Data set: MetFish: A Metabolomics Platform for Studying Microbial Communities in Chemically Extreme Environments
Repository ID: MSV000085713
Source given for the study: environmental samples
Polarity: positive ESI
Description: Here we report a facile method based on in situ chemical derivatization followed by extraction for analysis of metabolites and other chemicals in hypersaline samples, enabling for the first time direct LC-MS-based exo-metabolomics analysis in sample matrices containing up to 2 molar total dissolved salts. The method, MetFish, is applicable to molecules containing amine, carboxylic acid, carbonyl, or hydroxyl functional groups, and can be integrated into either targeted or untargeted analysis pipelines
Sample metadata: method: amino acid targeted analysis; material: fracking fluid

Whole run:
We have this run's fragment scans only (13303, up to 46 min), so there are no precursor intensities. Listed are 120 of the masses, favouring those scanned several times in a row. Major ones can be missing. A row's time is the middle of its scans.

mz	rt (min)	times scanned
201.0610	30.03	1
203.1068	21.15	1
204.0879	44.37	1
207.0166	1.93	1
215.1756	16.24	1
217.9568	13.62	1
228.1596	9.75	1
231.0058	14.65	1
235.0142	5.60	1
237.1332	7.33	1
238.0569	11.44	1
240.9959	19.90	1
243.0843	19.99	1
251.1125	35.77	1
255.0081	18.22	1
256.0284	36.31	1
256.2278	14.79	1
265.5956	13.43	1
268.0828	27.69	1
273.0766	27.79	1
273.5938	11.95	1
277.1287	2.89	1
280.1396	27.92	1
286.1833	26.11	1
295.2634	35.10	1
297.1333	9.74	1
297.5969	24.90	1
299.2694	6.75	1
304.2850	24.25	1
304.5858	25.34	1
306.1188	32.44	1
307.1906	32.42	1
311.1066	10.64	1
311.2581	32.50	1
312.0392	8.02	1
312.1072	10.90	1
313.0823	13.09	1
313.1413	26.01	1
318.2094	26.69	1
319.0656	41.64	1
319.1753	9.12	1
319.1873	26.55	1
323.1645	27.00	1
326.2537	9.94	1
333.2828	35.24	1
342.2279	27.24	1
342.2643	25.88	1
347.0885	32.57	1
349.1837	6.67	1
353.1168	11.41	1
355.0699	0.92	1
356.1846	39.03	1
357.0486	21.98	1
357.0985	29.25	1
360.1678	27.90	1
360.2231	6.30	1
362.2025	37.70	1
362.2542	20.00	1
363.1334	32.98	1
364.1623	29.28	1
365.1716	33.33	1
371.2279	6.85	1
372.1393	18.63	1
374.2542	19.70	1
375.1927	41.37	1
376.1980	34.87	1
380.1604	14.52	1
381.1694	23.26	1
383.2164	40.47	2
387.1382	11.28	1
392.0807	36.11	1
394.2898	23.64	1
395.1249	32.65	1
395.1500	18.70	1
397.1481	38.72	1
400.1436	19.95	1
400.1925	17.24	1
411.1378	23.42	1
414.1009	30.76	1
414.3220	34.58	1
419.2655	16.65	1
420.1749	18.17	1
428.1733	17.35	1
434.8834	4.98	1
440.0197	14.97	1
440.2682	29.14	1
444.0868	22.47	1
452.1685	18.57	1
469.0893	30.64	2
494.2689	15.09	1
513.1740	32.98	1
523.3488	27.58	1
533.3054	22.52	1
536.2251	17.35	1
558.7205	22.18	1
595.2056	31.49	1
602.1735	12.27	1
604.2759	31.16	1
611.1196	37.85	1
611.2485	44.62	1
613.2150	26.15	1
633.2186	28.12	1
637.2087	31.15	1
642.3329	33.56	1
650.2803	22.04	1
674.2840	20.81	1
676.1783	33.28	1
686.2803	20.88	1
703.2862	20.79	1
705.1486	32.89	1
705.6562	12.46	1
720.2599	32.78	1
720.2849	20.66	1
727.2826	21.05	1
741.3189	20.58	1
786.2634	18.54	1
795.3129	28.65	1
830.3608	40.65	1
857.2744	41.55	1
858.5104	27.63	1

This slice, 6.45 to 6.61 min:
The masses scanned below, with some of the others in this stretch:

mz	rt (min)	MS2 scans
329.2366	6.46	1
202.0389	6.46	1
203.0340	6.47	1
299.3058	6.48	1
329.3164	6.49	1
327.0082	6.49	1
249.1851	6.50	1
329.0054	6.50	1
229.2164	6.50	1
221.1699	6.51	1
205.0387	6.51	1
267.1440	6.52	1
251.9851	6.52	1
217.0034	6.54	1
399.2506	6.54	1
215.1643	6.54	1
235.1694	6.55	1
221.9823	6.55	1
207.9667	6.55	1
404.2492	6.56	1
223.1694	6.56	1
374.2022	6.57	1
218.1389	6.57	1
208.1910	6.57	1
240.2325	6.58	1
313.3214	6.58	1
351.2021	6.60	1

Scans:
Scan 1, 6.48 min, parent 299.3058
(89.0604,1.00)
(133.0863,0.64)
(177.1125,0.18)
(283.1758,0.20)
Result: Best ion formula, uncertain: C18H39N2O+. Another ion of the same compound would help confirm this. Much of the strong signal is not assigned to this ion.

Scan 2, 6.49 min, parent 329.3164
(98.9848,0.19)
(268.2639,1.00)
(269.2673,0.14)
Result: Tentatively N,N-dimethyl-3-(tetradecanoylamino)propan-1-amine oxide, CCCCCCCCCCCCCC(=O)NCCC[N+](C)(C)[O-] or a related isomer (C19H40N2O2, [M+H]+). Estimated probability 0.56. Class: Fatty Acyls.
Peak formulas, by exact mass:
- 268.2639 C17H34NO+

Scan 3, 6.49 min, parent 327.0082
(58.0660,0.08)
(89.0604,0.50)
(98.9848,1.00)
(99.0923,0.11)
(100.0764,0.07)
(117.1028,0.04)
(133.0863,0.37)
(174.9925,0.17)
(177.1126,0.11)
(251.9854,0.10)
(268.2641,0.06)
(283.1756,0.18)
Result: Likely formula C9H18Cl3O4P ([M+H]+, ion C9H19Cl3O4P+).

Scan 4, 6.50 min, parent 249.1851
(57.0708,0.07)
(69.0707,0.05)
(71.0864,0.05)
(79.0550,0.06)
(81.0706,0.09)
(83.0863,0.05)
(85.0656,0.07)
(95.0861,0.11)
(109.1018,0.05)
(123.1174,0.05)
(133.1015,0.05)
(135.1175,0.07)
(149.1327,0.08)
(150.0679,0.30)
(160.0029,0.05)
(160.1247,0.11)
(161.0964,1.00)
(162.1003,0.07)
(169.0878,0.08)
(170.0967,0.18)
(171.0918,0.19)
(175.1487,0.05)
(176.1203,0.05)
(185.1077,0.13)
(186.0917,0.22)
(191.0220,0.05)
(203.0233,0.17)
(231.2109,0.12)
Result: Likely formula C16H24O2 ([M+H]+, ion C16H25O2+). Estimated probability 0.83.
Peak formulas, by exact mass:
- 57.0708 C4H9+
- 69.0707 C5H9+
- 71.0864 C5H11+
- 79.0550 C6H7+
- 81.0706 C6H9+
- 83.0863 C6H11+
- 85.0656 C5H9O+
- 95.0861 C7H11+
- 109.1018 C8H13+
- 123.1174 C9H15+
- 133.1015 C10H13+
- 135.1175 C10H15+
- 149.1327 C11H17+
- 150.0679 C9H10O2+•
- 160.1247 C12H16+•
- 161.0964 C11H13O+
- 175.1487 C13H19+

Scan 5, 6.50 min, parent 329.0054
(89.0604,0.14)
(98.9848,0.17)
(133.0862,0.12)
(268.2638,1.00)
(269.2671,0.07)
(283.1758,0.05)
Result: Best ion formula, uncertain: C9H19Cl3O4P+. What was isolated is the M+2 isotope of that ion.

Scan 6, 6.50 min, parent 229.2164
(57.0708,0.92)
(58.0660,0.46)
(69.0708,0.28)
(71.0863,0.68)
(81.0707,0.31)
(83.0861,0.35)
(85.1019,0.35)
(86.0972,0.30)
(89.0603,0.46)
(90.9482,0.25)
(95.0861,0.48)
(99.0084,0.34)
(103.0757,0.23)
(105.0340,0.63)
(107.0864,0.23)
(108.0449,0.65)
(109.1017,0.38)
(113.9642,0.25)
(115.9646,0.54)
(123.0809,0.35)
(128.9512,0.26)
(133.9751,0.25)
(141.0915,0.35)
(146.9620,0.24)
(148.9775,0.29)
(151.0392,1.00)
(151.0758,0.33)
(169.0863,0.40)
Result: Low-mass fragments fit 103.0757 C5H11O2+, 89.0603 C4H9O2+, 85.1019 C6H13+, 83.0861 C6H11+, 71.0863 C5H11+, 69.0708 C5H9+, 57.0708 C4H9+. Possible markers: 89.0603 (polyethylene glycol unit). Formula: undetermined. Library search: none.

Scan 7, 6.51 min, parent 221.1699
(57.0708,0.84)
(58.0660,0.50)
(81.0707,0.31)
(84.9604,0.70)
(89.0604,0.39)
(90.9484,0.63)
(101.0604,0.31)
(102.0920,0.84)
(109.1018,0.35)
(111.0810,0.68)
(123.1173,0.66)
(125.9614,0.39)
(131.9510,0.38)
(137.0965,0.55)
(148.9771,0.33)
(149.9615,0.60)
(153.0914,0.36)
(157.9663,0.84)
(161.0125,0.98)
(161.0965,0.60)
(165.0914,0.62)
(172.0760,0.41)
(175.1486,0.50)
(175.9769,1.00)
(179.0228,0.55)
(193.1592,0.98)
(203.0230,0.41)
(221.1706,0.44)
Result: Low-mass fragments fit 102.0920 C5H12NO+, 58.0660 C3H8N+, 57.0708 C4H9+. Formula: undetermined. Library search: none.

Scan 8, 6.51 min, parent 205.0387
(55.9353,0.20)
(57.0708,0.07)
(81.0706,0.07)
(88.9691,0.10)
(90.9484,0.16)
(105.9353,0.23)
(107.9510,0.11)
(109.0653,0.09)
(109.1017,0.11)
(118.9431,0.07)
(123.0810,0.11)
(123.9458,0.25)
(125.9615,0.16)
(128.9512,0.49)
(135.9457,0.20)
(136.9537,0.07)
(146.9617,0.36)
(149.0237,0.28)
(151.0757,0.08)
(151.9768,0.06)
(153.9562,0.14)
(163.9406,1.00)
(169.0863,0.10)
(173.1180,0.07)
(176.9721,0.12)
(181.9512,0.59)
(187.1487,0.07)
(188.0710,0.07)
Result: Reads as inorganic or metal-containing ion. Estimated probability 0.80.

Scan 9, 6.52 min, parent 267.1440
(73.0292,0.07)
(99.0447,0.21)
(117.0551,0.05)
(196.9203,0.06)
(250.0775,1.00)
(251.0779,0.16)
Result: Ion formula C11H23O7+; adduct and structure open. This scan alone may not settle the call. Much of the strong signal is not assigned to this ion.

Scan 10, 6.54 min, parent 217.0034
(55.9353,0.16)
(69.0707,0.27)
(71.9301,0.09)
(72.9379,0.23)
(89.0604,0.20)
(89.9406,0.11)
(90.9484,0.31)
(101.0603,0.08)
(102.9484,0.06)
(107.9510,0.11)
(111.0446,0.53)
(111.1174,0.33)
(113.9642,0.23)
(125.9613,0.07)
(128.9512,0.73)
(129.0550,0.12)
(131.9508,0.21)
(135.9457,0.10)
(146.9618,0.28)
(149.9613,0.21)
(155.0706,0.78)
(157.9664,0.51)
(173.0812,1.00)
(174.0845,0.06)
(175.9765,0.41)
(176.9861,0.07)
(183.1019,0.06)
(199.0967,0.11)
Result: Reads as inorganic or metal-containing ion. Estimated probability 0.80.

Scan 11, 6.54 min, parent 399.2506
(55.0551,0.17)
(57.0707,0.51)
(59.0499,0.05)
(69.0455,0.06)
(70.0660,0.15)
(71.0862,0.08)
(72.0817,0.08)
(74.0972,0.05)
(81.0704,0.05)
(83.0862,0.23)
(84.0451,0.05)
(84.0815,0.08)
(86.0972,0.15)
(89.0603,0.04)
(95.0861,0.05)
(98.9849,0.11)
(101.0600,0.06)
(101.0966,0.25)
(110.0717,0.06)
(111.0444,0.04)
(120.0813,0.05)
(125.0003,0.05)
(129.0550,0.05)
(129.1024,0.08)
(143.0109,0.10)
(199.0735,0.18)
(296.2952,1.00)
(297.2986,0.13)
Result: Low-mass fragments fit 110.0717 C5H8N3+, 101.0966 C6H13O+, 101.0600 C5H9O2+, 95.0861 C7H11+, 86.0972 C5H12N+, 84.0815 C5H10N+, 83.0862 C6H11+, 81.0704 C6H9+, 72.0817 C4H10N+, 71.0862 C5H11+, 70.0660 C4H8N+, 69.0455 C3H5N2+, 57.0707 C4H9+, 55.0551 C4H7+. Possible markers: 86.0972 (leucine or isoleucine immonium). Formula: undetermined. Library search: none.

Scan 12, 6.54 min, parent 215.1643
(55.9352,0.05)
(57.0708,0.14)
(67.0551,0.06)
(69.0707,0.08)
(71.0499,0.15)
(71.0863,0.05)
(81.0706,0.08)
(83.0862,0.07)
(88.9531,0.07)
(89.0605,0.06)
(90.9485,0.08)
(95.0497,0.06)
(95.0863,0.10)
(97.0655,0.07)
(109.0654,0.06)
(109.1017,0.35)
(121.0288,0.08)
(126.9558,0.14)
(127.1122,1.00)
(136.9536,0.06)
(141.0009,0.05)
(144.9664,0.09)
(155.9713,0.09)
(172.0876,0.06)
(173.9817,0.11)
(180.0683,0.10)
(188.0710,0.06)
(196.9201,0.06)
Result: Likely formula C12H22O3 ([M+H]+, ion C12H23O3+). Estimated probability 0.97.
Peak formulas, by exact mass:
- 57.0708 C4H9+
- 67.0551 C5H7+
- 69.0707 C5H9+
- 71.0499 C4H7O+
- 71.0863 C5H11+
- 81.0706 C6H9+
- 83.0862 C6H11+
- 95.0497 C6H7O+
- 95.0863 C7H11+
- 97.0655 C6H9O+
- 109.0654 C7H9O+
- 109.1017 C8H13+
- 127.1122 C8H15O+

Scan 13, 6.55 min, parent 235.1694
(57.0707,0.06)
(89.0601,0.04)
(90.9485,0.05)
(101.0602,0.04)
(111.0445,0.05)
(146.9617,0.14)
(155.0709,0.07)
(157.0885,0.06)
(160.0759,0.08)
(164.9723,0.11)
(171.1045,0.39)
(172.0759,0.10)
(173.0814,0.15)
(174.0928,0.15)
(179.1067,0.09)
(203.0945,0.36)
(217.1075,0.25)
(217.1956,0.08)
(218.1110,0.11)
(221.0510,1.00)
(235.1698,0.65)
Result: Low-mass fragments fit 111.0445 C6H7O2+, 57.0707 C4H9+. Formula: undetermined. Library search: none.

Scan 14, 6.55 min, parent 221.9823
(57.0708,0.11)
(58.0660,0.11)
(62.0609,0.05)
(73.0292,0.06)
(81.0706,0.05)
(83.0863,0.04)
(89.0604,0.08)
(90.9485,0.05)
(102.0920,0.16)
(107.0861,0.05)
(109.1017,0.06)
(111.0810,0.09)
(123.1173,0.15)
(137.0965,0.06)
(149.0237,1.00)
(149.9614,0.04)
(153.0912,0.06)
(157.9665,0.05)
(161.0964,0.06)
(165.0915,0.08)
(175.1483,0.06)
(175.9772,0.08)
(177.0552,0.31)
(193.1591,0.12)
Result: Low-mass fragments fit 73.0292 C3H5O2+. Formula: undetermined. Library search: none.

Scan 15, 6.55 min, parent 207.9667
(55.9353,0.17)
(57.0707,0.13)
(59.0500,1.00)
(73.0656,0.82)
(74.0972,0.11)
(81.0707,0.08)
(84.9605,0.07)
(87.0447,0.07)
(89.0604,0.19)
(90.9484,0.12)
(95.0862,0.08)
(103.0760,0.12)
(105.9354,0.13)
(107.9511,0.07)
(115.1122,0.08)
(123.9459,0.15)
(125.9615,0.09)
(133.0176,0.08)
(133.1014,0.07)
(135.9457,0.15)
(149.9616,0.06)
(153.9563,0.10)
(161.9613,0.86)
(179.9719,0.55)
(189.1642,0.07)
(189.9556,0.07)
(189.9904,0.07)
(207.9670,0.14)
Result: Reads as inorganic or metal-containing ion. Estimated probability 0.80.

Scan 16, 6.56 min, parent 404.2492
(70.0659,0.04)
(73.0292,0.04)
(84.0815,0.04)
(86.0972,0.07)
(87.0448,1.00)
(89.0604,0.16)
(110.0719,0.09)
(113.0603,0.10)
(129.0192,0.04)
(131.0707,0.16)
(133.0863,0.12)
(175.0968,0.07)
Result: Low-mass fragments fit 131.0707 C6H11O3+, 113.0603 C6H9O2+, 110.0719 C5H8N3+, 89.0604 C4H9O2+, 87.0448 C4H7O2+, 86.0972 C5H12N+. Possible markers: 89.0604 (polyethylene glycol unit). Formula: undetermined. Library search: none.

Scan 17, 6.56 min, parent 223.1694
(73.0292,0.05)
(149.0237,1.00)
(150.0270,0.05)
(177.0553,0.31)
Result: Likely formula C14H22O2 ([M+H]+, ion C14H23O2+). Much of the strong signal is not assigned to this ion.

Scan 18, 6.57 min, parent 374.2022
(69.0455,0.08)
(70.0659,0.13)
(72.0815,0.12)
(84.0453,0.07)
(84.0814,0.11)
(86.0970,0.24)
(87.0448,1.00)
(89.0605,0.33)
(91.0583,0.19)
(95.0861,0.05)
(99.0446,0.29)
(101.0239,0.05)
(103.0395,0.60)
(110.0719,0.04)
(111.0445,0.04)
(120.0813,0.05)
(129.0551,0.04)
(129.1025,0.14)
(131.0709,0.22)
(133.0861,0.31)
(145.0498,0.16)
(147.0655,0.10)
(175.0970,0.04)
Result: Low-mass fragments fit 131.0709 C6H11O3+, 103.0395 C4H7O3+, 99.0446 C5H7O2+, 89.0605 C4H9O2+, 87.0448 C4H7O2+, 86.0970 C5H12N+, 84.0814 C5H10N+, 84.0453 C4H6NO+, 72.0815 C4H10N+, 70.0659 C4H8N+, 69.0455 C3H5N2+. Possible markers: 89.0605 (polyethylene glycol unit), 86.0970 (leucine or isoleucine immonium). Formula candidates: C14H32NO10+, score 0.41. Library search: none.

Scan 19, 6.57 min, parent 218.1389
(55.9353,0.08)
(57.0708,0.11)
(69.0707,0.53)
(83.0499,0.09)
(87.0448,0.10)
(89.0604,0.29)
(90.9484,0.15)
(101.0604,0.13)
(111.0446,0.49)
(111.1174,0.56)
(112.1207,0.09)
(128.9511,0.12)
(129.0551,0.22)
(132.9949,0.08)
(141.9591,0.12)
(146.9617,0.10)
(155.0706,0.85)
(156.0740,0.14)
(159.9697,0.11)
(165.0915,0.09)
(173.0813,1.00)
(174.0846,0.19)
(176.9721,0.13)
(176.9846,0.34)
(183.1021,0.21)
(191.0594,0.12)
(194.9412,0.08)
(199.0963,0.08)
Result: Likely formula C10H16O4 ([M+NH4]+, ion C10H20NO4+). Estimated probability 0.98.
Peak formulas, by exact mass:
- 57.0708 C4H9+
- 69.0707 C5H9+
- 83.0499 C5H7O+
- 87.0448 C4H7O2+
- 89.0604 C4H9O2+
- 101.0604 C5H9O2+
- 111.0446 C6H7O2+
- 111.1174 C8H15+
- 129.0551 C6H9O3+
- 155.0706 C8H11O3+
- 165.0915 C10H13O2+
- 173.0813 C8H13O4+
- 183.1021 C10H15O3+

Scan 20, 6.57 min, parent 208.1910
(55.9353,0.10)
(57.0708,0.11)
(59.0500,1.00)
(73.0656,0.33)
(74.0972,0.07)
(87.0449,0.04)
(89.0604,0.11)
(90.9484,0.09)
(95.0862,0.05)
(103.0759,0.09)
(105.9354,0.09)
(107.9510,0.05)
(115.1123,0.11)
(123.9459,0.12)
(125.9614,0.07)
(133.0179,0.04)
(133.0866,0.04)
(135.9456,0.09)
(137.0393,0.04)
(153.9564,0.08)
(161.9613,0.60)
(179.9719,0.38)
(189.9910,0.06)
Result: Likely formula C10H22O3 ([M+NH4]+, ion C10H26NO3+). Estimated probability 0.87. Class: Organooxygen compounds.
Peak formulas, by exact mass:
- 57.0708 C4H9+
- 59.0500 C3H7O+
- 73.0656 C4H9O+
- 87.0449 C4H7O2+
- 89.0604 C4H9O2+
- 95.0862 C7H11+
- 103.0759 C5H11O2+
- 115.1123 C7H15O+

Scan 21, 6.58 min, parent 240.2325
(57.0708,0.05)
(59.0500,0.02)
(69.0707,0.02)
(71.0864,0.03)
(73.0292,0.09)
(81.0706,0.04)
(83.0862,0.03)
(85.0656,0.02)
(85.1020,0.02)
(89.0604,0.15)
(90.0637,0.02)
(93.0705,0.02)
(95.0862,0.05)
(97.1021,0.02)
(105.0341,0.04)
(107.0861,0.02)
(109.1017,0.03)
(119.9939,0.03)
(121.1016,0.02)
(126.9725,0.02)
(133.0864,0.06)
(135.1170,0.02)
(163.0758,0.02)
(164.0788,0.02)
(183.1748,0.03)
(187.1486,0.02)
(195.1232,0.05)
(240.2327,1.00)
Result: Best ion formula, uncertain: C15H30NO+. The call may need more than this one scan.

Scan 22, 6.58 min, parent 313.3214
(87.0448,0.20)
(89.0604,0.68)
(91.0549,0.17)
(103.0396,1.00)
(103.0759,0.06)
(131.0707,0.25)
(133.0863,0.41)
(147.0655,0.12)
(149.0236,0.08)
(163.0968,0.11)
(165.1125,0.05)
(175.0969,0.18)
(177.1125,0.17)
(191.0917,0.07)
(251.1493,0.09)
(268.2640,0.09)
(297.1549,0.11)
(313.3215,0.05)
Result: Low-mass fragments fit 103.0759 C5H11O2+, 103.0396 C4H7O3+, 91.0549 C7H7+, 89.0604 C4H9O2+, 87.0448 C4H7O2+. Possible markers: 91.0549 (benzyl or tropylium), 89.0604 (polyethylene glycol unit). Formula: undetermined. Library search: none.

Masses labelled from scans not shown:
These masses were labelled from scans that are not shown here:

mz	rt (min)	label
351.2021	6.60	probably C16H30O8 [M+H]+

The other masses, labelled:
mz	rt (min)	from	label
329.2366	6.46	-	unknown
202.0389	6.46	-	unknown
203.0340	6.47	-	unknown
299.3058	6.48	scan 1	tentatively C18H39N2O+ (the spectrum may be mixed)
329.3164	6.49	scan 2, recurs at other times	tentatively N,N-dimethyl-3-(tetradecanoylamino)propan-1-amine oxide or an isomer, C19H40N2O2 [M+H]+, usually a lab contaminant (perhaps background, or a peak's tail)
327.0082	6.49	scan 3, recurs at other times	probably C9H18Cl3O4P [M+H]+ (perhaps background, or a peak's tail)
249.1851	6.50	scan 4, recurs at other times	probably C16H24O2 [M+H]+ (perhaps background, or a peak's tail)
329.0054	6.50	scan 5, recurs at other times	perhaps an isotope peak of C9H19Cl3O4P+ (perhaps background, or a peak's tail)
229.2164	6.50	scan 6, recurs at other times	unknown (perhaps background, or a peak's tail)
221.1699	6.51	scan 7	unknown
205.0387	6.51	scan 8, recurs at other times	probably an inorganic or metal-containing ion (perhaps background, or a peak's tail)
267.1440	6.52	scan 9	probably C11H23O7+ (the spectrum may be mixed)
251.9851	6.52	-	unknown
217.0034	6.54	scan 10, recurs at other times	probably an inorganic or metal-containing ion (perhaps background, or a peak's tail)
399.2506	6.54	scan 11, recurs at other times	unknown (perhaps background, or a peak's tail)
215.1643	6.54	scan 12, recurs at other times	probably C12H22O3 [M+H]+ (perhaps background, or a peak's tail)
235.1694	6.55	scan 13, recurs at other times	unknown (perhaps background, or a peak's tail)
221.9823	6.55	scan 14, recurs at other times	unknown (perhaps background, or a peak's tail)
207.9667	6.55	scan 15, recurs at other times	probably an inorganic or metal-containing ion (perhaps background, or a peak's tail)
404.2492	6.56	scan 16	unknown
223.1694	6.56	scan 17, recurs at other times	probably C14H22O2 [M+H]+ (the spectrum may be mixed) (perhaps background, or a peak's tail)
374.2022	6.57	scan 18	unknown
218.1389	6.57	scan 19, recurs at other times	probably C10H16O4 [M+NH4]+ (perhaps background, or a peak's tail)
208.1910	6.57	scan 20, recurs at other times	probably C10H22O3 [M+NH4]+ (perhaps background, or a peak's tail)
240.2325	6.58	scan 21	tentatively C15H30NO+
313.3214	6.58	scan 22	unknown